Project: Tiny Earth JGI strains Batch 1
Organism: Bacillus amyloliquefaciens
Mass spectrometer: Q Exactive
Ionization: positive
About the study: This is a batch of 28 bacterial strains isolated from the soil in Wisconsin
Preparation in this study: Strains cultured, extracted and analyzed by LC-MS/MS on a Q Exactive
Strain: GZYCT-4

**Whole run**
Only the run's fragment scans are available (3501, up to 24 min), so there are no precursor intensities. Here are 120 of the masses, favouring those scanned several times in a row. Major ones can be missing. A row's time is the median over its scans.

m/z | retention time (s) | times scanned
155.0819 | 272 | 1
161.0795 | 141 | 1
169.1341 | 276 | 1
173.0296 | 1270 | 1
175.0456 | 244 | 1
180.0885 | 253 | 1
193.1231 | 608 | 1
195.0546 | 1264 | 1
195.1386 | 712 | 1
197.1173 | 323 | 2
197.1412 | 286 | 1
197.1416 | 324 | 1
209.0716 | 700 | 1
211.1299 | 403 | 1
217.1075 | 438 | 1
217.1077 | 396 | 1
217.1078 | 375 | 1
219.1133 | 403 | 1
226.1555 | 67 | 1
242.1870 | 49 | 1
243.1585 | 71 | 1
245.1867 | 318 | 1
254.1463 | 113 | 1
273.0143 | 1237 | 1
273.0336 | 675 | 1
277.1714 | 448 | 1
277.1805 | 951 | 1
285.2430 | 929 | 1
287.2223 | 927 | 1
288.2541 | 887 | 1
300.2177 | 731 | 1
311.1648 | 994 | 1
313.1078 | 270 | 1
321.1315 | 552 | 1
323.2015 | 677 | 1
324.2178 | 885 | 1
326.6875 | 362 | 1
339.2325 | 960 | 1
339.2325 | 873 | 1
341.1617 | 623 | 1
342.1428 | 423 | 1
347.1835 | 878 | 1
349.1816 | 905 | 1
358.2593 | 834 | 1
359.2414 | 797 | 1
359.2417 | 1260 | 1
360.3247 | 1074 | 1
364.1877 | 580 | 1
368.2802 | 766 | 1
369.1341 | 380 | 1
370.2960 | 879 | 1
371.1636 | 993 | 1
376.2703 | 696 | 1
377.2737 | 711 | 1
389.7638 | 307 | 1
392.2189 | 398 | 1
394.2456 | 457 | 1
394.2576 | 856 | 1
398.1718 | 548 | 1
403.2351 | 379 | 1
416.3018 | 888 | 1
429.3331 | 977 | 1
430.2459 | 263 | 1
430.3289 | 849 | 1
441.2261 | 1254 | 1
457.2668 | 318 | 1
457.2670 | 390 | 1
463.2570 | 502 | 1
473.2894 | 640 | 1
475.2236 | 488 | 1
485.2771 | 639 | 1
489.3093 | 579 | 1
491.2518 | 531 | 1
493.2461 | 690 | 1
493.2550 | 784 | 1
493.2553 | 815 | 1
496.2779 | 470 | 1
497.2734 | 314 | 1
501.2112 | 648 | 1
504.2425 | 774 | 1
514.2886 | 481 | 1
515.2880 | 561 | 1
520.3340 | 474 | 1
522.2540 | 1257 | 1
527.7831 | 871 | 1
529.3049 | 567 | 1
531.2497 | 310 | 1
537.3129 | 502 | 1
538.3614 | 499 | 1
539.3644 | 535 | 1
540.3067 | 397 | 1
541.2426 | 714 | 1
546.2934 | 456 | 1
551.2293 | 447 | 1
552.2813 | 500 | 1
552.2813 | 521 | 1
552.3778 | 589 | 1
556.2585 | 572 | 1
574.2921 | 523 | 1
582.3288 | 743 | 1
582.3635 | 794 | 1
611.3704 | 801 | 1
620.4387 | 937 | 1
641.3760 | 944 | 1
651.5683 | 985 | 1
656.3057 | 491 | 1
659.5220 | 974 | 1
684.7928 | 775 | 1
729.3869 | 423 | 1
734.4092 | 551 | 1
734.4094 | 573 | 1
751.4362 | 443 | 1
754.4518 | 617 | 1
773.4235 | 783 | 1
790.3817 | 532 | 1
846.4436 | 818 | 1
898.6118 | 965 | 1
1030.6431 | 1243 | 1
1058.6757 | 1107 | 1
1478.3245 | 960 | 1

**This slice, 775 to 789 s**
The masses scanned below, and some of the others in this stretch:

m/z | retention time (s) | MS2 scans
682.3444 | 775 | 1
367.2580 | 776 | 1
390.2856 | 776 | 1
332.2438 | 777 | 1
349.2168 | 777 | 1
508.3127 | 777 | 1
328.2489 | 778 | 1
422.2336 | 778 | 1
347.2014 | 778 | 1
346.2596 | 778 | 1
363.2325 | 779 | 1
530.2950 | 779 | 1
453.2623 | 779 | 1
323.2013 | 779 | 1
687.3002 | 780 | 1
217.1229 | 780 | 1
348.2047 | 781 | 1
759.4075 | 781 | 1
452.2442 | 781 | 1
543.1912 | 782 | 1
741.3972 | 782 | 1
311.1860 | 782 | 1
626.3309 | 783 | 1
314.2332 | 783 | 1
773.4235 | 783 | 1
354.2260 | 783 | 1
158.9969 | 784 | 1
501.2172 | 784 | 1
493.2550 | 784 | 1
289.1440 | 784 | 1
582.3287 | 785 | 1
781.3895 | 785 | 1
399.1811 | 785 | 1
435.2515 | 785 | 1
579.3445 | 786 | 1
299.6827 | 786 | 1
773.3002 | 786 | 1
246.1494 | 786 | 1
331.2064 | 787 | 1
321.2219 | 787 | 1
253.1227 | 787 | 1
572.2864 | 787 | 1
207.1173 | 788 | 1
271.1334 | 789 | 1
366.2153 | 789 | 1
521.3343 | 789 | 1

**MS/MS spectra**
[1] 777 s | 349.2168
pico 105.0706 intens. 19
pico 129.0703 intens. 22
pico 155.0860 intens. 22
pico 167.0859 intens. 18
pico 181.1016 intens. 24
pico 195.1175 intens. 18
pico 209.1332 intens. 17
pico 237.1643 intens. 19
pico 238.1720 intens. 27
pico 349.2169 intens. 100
Ion formula C24H29O2+; adduct and structure open.
Assigned peaks: 105.0706 C8H9+; 129.0703 C10H9+; 155.0860 C12H11+; 167.0859 C13H11+; 181.1016 C14H13+; 195.1175 C15H15+; 209.1332 C16H17+; 237.1643 C18H21+; 238.1720 C18H22+•; 349.2169 C24H29O2+ precursor

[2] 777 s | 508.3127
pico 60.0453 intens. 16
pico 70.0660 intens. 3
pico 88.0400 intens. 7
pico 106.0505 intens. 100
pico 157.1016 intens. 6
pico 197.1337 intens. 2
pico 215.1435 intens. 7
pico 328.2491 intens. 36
Best ion formula, uncertain: C24H46NO10+. Another ion of the same compound would help confirm this.
Assigned peaks: 60.0453 C2H6NO+; 88.0400 C3H6NO2+; 106.0505 C3H8NO3+; 157.1016 C12H13+; 215.1435 C15H19O+; 328.2491 C18H34NO4+

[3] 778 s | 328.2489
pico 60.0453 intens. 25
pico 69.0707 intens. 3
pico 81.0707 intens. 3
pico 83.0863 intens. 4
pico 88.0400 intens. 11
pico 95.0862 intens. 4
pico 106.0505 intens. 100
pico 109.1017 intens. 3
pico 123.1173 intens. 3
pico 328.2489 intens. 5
Ion formula C18H34NO4+; adduct and structure open. Likely class: Carboxylic acids and derivatives.
Assigned peaks: 60.0453 C2H6NO+; 88.0400 C3H6NO2+; 106.0505 C3H8NO3+; 328.2489 C18H34NO4+ precursor

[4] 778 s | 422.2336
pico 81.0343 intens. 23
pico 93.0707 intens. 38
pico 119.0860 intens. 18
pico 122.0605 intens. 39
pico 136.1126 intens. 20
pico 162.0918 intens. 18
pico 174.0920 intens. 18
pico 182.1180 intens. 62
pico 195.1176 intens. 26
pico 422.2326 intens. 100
Best ion formula, uncertain: C26H32NO4+.
Assigned peaks: 81.0343 C5H5O+; 93.0707 C7H9+; 119.0860 C9H11+; 122.0605 C7H8NO+; 136.1126 C9H14N+; 162.0918 C10H12NO+; 174.0920 C11H12NO+; 182.1180 C10H16NO2+; 195.1176 C15H15+; 422.2326 C26H32NO4+ precursor

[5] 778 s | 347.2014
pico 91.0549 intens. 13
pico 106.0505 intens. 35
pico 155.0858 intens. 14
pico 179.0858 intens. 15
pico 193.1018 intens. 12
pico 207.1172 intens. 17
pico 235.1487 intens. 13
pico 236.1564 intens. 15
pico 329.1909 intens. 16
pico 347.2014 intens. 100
Ion formula C24H27O2+; adduct and structure open.
Assigned peaks: 91.0549 C7H7+; 155.0858 C12H11+; 179.0858 C14H11+; 193.1018 C15H13+; 207.1172 C16H15+; 235.1487 C18H19+; 236.1564 C18H20+•; 329.1909 C24H25O+ (loss of H2O); 347.2014 C24H27O2+ precursor

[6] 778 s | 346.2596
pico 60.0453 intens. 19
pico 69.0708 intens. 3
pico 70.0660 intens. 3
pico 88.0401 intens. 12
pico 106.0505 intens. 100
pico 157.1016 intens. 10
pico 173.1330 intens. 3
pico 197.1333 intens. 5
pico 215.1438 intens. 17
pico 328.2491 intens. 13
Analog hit: 3-hydroxyhexadecanoyl serine | CCCCCCCCCCCCCC(O)CC(=O)NC(CO)C(=O)O | [M+H]+ | delta -14.0157 | -CH2. 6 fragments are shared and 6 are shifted. Ion C18H36NO5+, neutral C18H35NO5. Probably one CH2 fewer (demethylated form or lower homolog); the site is not known. The link is tentative.
Assigned peaks: 60.0453 C2H6NO+; 69.0708 C5H9+; 88.0401 C3H6NO2+; 106.0505 C3H8NO3+; 328.2491 C18H34NO4+ (loss of H2O)

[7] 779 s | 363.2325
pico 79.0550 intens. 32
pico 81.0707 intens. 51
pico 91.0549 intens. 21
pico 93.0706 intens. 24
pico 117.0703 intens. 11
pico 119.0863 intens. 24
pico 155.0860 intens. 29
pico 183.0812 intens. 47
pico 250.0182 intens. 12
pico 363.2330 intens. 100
Best ion formula, uncertain: C25H31O2+.
Assigned peaks: 79.0550 C6H7+; 81.0707 C6H9+; 91.0549 C7H7+; 93.0706 C7H9+; 117.0703 C9H9+; 119.0863 C9H11+; 155.0860 C12H11+; 183.0812 C13H11O+; 363.2330 C25H31O2+ precursor

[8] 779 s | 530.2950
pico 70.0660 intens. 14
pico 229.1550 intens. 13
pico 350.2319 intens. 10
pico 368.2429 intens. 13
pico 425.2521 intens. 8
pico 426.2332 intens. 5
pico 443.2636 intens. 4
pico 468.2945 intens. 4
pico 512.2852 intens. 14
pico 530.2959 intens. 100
Best ion formula, uncertain: C24H45NNaO10+.
Ranked candidates for C24H45NO10 [M+Na]+: Broussonetine B, O=C(CCCCO)CCCCCCCCC1NC(CO)C(O)C1OC1OC(CO)C(O)C(O)C1O (9%); Broussonetine A, O=C(CCCO)CCCCCCCCCC1NC(CO)C(O)C1OC1OC(CO)C(O)C(O)C1O (6%); O=C(O)CC(CCCCCCCCCC1CCC(O)C(CO)N1)OC1OC(CO)C(O)C(O)C1O (4%); other (81%)
Assigned peaks: 70.0660 C4H8N+; 350.2319 C18H33NNaO4+; 368.2429 C18H35NNaO5+; 425.2521 C21H38NaO7+; 443.2636 C21H40NaO8+ (loss of C3H5NO2); 468.2945 C23H43NNaO7+ (loss of CH2O3); 512.2852 C24H43NNaO9+ (loss of H2O); 530.2959 C24H45NNaO10+ precursor

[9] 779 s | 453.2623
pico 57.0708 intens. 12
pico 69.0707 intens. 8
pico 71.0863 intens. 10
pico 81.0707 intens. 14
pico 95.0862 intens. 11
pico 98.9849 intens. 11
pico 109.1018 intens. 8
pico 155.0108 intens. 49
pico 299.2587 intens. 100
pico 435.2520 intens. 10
Best ion formula, uncertain: C21H42O8P+. Likely class: Glycerophospholipids.
Assigned peaks: 57.0708 C4H9+; 69.0707 C5H9+; 71.0863 C5H11+; 81.0707 C6H9+; 95.0862 C7H11+; 98.9849 H4O4P+; 109.1018 C8H13+; 155.0108 C3H8O5P+; 299.2587 C18H35O3+; 435.2520 C21H40O7P+ (loss of H2O)

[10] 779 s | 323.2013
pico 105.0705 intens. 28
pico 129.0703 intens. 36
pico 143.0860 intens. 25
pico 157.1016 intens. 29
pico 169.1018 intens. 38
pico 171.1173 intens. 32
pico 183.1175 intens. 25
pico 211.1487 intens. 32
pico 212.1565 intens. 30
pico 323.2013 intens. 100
Ion formula C22H27O2+; adduct and structure open.
Assigned peaks: 105.0705 C8H9+; 129.0703 C10H9+; 143.0860 C11H11+; 157.1016 C12H13+; 169.1018 C13H13+; 171.1173 C13H15+; 183.1175 C14H15+; 211.1487 C16H19+; 212.1565 C16H20+•; 323.2013 C22H27O2+ precursor

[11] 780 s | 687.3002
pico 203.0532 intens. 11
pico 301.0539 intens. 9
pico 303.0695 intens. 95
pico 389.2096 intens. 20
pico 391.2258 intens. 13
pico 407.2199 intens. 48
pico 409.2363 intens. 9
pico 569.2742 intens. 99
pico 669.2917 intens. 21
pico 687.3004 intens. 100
[M+Na]+ of C34H48O13; a weak lead is CC1CCCC=CC=CC(O)CC(O)CC=CC=CC(OC2OC(COC(=O)CCC(=O)O)C(O)C(O)C2O)CC=CC=CC(=O)O1 or something close to it.
Ranked candidates for C34H48O13 [M+Na]+: CC1CCCC=CC=CC(O)CC(O)CC=CC=CC(OC2OC(COC(=O)CCC(=O)O)C(O)C(O)C2O)CC=CC=CC(=O)O1 (26%); Macrolactin W, CC1CCCC=CC=CC(O)CC(O)CC=CC=CC(OC(=O)CCC(=O)OC2OC(CO)C(O)C(O)C2O)CC=CC=CC(=O)O1 (4%); other (70%)
Assigned peaks: 203.0532 C6H12NaO6+; 301.0539 C10H14NaO9+; 303.0695 C10H16NaO9+; 389.2096 C24H30NaO3+; 391.2258 C24H32NaO3+; 407.2199 C24H32NaO4+; 409.2363 C24H34NaO4+; 569.2742 C30H42NaO9+; 669.2917 C34H46NaO12+ (loss of H2O); 687.3004 C34H48NaO13+ precursor

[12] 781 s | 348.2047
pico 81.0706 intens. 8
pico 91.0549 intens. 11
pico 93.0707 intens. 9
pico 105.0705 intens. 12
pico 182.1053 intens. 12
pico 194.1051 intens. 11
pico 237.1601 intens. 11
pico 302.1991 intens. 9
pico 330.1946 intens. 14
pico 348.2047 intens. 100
Ion formula C24H27O2+; adduct and structure open. What was isolated is the M+1 isotope of that ion.

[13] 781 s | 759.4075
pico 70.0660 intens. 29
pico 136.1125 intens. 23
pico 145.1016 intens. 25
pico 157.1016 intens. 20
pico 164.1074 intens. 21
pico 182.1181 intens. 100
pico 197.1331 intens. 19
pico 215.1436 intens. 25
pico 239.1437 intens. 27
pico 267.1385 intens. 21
Formula candidates: C40H59N2O12+ 0.10. Fragments with one fitting formula: 164.1074 C10H14NO+, 157.1016 C12H13+, 145.1016 C11H13+, 136.1125 C9H14N+.

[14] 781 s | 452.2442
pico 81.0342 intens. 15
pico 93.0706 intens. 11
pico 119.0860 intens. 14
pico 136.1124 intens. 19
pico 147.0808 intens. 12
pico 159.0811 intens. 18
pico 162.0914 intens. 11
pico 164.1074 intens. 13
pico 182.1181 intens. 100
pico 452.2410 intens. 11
Best ion formula, uncertain: C27H34NO5+.
Assigned peaks: 81.0342 C5H5O+; 93.0706 C7H9+; 119.0860 C9H11+; 136.1124 C9H14N+; 147.0808 C10H11O+; 159.0811 C11H11O+; 162.0914 C10H12NO+; 164.1074 C10H14NO+; 182.1181 C10H16NO2+; 452.2410 C27H34NO5+ precursor

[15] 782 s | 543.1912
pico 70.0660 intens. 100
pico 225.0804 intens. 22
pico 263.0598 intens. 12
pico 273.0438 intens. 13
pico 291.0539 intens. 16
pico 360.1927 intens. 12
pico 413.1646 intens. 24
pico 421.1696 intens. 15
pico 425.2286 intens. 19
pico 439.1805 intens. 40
Not annotated.

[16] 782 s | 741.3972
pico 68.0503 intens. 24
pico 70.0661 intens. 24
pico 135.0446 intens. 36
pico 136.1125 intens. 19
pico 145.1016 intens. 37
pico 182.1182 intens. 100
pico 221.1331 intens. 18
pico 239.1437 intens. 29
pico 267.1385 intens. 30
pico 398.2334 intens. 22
Formula candidates: C40H57N2O11+ 0.14. Fragments with one fitting formula: 145.1016 C11H13+, 136.1125 C9H14N+.

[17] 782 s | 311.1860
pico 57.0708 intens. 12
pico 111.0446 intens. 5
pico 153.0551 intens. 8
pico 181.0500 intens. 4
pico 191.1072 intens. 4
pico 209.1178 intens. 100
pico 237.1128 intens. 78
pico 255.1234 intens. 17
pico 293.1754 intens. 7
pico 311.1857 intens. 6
Ion C17H27O5+, likely [M+H]+ of C17H26O5; structure open.
Assigned peaks: 57.0708 C4H9+; 111.0446 C6H7O2+; 153.0551 C8H9O3+; 191.1072 C12H15O2+; 209.1178 C12H17O3+; 237.1128 C13H17O4+ (loss of C4H10O); 255.1234 C13H19O5+ (loss of C4H8); 293.1754 C17H25O4+ (loss of H2O); 311.1857 C17H27O5+ precursor

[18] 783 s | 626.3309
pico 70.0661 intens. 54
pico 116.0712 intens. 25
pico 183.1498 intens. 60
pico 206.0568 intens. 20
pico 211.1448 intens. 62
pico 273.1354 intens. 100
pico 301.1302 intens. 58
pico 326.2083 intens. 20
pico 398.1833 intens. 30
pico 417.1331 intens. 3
Ion C31H44N7O7+, likely [M+H]+ of C31H43N7O7; structure open.
Assigned peaks: 70.0661 C4H8N+; 116.0712 C5H10NO2+; 183.1498 C10H19N2O+; 206.0568 C9H8N3O3+; 211.1448 C11H19N2O2+; 273.1354 C14H17N4O2+; 326.2083 C16H28N3O4+; 398.1833 C20H24N5O4+

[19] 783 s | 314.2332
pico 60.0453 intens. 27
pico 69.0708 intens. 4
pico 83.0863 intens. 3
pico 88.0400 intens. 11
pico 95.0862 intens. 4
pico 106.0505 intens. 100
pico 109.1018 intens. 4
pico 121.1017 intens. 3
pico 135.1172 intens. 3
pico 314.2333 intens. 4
Ion formula C17H32NO4+; adduct and structure open.
Assigned peaks: 60.0453 C2H6NO+; 69.0708 C5H9+; 88.0400 C3H6NO2+; 95.0862 C7H11+; 106.0505 C3H8NO3+; 314.2333 C17H32NO4+ precursor

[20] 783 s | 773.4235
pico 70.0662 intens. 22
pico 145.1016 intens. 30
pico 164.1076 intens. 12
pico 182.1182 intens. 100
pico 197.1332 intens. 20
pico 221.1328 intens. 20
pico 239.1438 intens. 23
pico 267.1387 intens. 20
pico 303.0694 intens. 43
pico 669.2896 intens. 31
Fragments with one fitting formula: 164.1076 C10H14NO+, 145.1016 C11H13+.

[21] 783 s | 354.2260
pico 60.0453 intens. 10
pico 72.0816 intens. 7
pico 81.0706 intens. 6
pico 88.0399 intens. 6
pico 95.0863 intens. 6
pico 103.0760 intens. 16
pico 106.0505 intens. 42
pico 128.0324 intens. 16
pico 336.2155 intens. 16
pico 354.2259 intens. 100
Formula candidates: C17H33NNaO5+ 0.44. Neutral losses: H2O to 336.2155. Fragments with one fitting formula: 106.0505 C3H8NO3+, 103.0760 C5H11O2+, 95.0863 C7H11+, 88.0399 C3H6NO2+, 81.0706 C6H9+.

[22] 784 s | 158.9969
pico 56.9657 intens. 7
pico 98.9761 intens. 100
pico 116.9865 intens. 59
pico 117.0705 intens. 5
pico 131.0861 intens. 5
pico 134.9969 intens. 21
Likely inorganic or metal-containing ion.

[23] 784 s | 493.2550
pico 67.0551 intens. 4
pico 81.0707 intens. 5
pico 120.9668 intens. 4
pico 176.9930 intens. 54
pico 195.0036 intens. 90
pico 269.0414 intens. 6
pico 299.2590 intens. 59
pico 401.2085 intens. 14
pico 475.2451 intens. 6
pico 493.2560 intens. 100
[M+Na]+ of LPG 15:0, C21H43O9P.
Assigned peaks: 67.0551 C5H7+; 81.0707 C6H9+; 176.9930 C3H7NaO5P+; 195.0036 C3H9NaO6P+; 269.0414 C6H15NaO8P+; 299.2590 C18H35O3+; 401.2085 C18H35NaO6P+ (loss of C3H8O3); 475.2451 C21H41NaO8P+ (loss of H2O); 493.2560 C21H43NaO9P+ precursor

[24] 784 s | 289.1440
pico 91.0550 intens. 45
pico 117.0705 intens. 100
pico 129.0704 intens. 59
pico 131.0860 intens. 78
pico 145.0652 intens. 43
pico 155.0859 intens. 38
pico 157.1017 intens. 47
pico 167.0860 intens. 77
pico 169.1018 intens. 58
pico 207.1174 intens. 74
Ion formula C17H21O4+; adduct and structure open.
Assigned peaks: 91.0550 C7H7+; 117.0705 C9H9+; 129.0704 C10H9+; 131.0860 C10H11+; 145.0652 C10H9O+; 155.0859 C12H11+; 157.1017 C12H13+; 167.0860 C13H11+; 169.1018 C13H13+; 207.1174 C16H15+

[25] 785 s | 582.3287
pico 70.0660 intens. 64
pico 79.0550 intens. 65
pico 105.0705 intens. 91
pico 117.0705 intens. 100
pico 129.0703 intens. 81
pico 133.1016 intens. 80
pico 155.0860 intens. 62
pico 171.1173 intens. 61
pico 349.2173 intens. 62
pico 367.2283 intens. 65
Ion formula C30H48NO10+; adduct and structure open.
Assigned peaks: 79.0550 C6H7+; 105.0705 C8H9+; 117.0705 C9H9+; 129.0703 C10H9+; 133.1016 C10H13+; 155.0860 C12H11+; 171.1173 C13H15+

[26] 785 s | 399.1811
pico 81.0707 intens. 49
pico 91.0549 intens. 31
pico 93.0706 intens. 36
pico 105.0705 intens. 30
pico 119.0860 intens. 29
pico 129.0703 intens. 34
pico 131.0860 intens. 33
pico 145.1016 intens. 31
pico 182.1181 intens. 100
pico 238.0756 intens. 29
Fragments with one fitting formula: 145.1016 C11H13+, 131.0860 C10H11+, 129.0703 C10H9+, 119.0860 C9H11+, 105.0705 C8H9+, 93.0706 C7H9+, 91.0549 C7H7+, 81.0707 C6H9+.

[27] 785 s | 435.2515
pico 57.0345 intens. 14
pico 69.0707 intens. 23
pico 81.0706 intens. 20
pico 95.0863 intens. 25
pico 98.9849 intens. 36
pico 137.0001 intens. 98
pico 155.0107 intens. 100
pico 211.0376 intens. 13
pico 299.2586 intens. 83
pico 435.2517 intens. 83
Tentatively the lipid LPG 15:0 (C21H43O9P, [M+H-2H2O]+).
Assigned peaks: 57.0345 C3H5O+; 69.0707 C5H9+; 81.0706 C6H9+; 95.0863 C7H11+; 98.9849 H4O4P+; 137.0001 C3H6O4P+; 155.0107 C3H8O5P+; 211.0376 C6H12O6P+; 299.2586 C18H35O3+; 435.2517 C21H40O7P+ precursor

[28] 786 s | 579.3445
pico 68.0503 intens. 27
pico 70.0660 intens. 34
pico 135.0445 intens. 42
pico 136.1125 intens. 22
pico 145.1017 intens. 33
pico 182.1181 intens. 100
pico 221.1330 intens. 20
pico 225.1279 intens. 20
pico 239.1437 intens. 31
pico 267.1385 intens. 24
Best ion formula, uncertain: C34H47N2O6+.
Assigned peaks: 68.0503 C4H6N+; 70.0660 C4H8N+; 135.0445 C8H7O2+; 136.1125 C9H14N+; 145.1017 C11H13+; 182.1181 C10H16NO2+; 221.1330 C17H17+; 225.1279 C16H17O+; 239.1437 C17H19O+; 267.1385 C18H19O2+

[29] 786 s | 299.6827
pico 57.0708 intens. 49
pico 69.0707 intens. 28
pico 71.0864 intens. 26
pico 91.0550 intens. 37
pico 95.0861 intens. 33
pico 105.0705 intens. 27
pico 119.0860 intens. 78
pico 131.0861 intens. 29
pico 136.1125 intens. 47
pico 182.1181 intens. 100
Fragments with one fitting formula: 95.0861 C7H11+, 91.0550 C7H7+.

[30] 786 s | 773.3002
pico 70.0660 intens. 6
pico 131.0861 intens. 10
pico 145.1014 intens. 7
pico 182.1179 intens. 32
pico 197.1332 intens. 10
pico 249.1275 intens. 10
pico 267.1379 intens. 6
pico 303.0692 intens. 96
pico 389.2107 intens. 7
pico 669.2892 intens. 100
Fragments with one fitting formula: 145.1014 C11H13+, 131.0861 C10H11+.

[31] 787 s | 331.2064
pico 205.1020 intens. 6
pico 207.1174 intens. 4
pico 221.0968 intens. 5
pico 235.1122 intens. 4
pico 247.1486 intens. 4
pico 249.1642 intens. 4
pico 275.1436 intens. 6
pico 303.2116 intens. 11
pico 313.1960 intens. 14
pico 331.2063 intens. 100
Precursor ion composition C24H27O+; no structure assigned.
Assigned peaks: 205.1020 C16H13+; 207.1174 C16H15+; 221.0968 C16H13O+; 235.1122 C17H15O+ (loss of C7H12); 247.1486 C19H19+ (loss of C5H8O); 249.1642 C19H21+ (loss of C5H6O); 275.1436 C20H19O+ (loss of C4H8); 303.2116 C23H27+ (loss of CO); 313.1960 C24H25+ (loss of H2O); 331.2063 C24H27O+ precursor

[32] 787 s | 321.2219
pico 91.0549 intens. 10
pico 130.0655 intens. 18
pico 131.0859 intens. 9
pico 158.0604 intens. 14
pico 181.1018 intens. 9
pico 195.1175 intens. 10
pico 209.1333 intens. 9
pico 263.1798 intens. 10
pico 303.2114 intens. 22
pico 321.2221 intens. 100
Best ion formula, uncertain: C23H29O+. This scan alone may not settle the call.
Assigned peaks: 91.0549 C7H7+; 131.0859 C10H11+; 181.1018 C14H13+; 195.1175 C15H15+; 209.1333 C16H17+; 263.1798 C20H23+ (loss of C3H6O); 303.2114 C23H27+ (loss of H2O); 321.2221 C23H29O+ precursor

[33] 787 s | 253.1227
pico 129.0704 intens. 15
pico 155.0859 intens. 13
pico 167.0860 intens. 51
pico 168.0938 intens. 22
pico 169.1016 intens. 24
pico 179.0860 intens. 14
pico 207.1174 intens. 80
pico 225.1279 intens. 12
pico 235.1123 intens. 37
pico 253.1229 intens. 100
Ion formula C17H17O2+; adduct and structure open.
Assigned peaks: 129.0704 C10H9+; 155.0859 C12H11+ (loss of C5H6O2); 167.0860 C13H11+ (loss of C4H6O2); 168.0938 C13H12+•; 169.1016 C13H13+ (loss of C4H4O2); 179.0860 C14H11+ (loss of C3H6O2); 207.1174 C16H15+ (loss of CH2O2); 225.1279 C16H17O+ (loss of CO); 235.1123 C17H15O+ (loss of H2O); 253.1229 C17H17O2+ precursor

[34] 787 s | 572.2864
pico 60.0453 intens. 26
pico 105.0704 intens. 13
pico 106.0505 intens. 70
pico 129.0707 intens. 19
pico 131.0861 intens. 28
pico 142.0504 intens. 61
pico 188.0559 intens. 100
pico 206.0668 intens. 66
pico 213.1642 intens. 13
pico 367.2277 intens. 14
Ion C31H42NO9+, likely [M+H]+ of C31H41NO9; structure open.
Assigned peaks: 60.0453 C2H6NO+; 105.0704 C8H9+; 106.0505 C3H8NO3+; 129.0707 C10H9+; 131.0861 C10H11+; 142.0504 C6H8NO3+; 188.0559 C7H10NO5+; 206.0668 C7H12NO6+; 213.1642 C16H21+; 367.2277 C24H31O3+

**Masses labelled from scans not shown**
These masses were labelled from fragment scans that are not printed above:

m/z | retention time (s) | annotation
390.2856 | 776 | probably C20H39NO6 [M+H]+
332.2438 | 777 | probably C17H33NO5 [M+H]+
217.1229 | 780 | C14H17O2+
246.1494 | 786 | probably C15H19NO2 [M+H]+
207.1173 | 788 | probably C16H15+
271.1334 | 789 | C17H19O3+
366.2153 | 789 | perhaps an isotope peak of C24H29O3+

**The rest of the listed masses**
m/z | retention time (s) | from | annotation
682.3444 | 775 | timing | probably [M+NH4]+ of the molecule that gives 687.3002 (C34H48O13)
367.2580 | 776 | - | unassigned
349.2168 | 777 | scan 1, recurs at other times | C24H29O2+ (perhaps background, or a peak's tail)
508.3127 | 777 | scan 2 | tentatively C24H46NO10+
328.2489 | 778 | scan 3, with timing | probably [M+H-H2O]+ of the molecule that gives 346.2596 (C18H35NO5)
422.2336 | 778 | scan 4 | tentatively C26H32NO4+
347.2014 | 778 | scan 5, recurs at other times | C24H27O2+ (perhaps background, or a peak's tail)
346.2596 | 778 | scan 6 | probably C18H35NO5 [M+H]+
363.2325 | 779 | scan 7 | tentatively C25H31O2+
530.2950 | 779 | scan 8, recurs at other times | tentatively C24H45NNaO10+ (perhaps background, or a peak's tail)
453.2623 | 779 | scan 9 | tentatively C21H42O8P+
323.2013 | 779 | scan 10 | C22H27O2+
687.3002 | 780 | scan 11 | tentatively CC1CCCC=CC=CC(O)CC(O)CC=CC=CC(OC2OC(COC(=O)CCC(=O)O)C(O)C(O)C2O)CC=CC=CC(=O)O1 or an isomer, C34H48O13 [M+Na]+
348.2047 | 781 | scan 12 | perhaps an isotope peak of C24H27O2+
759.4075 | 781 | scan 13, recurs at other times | unassigned (perhaps background, or a peak's tail)
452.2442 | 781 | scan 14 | tentatively C27H34NO5+
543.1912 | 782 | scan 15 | unassigned
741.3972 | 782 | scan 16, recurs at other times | unassigned (perhaps background, or a peak's tail)
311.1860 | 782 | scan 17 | probably C17H26O5 [M+H]+
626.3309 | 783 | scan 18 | probably C31H43N7O7 [M+H]+
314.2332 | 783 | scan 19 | C17H32NO4+
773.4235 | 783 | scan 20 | unassigned
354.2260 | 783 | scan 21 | unassigned
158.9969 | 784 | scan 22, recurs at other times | probably an inorganic or metal-containing ion (perhaps background, or a peak's tail)
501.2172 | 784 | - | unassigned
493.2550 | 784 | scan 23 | LPG 15:0, C21H43O9P [M+Na]+
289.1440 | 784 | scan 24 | C17H21O4+
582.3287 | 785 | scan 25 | C30H48NO10+
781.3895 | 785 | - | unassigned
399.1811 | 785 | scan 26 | unassigned
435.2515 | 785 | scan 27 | tentatively LPG 15:0, C21H43O9P [M+H-2H2O]+
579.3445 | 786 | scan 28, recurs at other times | tentatively C34H47N2O6+ (perhaps background, or a peak's tail)
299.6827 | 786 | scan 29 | unassigned
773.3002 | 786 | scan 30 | unassigned
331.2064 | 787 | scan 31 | C24H27O+
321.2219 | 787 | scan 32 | tentatively C23H29O+
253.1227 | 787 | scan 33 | C17H17O2+
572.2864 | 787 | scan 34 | probably C31H41NO9 [M+H]+
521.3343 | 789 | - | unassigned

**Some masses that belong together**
- At 778 s, 2 masses probably come from one molecule, C18H35NO5: 346.2596 [M+H]+ and 328.2489 [M+H-H2O]+.
- At 780 s, 2 masses probably come from one molecule, tentatively CC1CCCC=CC=CC(O)CC(O)CC=CC=CC(OC2OC(COC(=O)CCC(=O)O)C(O)C(O)C2O)CC=CC=CC(=O)O1 or an isomer (C34H48O13): 687.3002 [M+Na]+ and 682.3444 [M+NH4]+.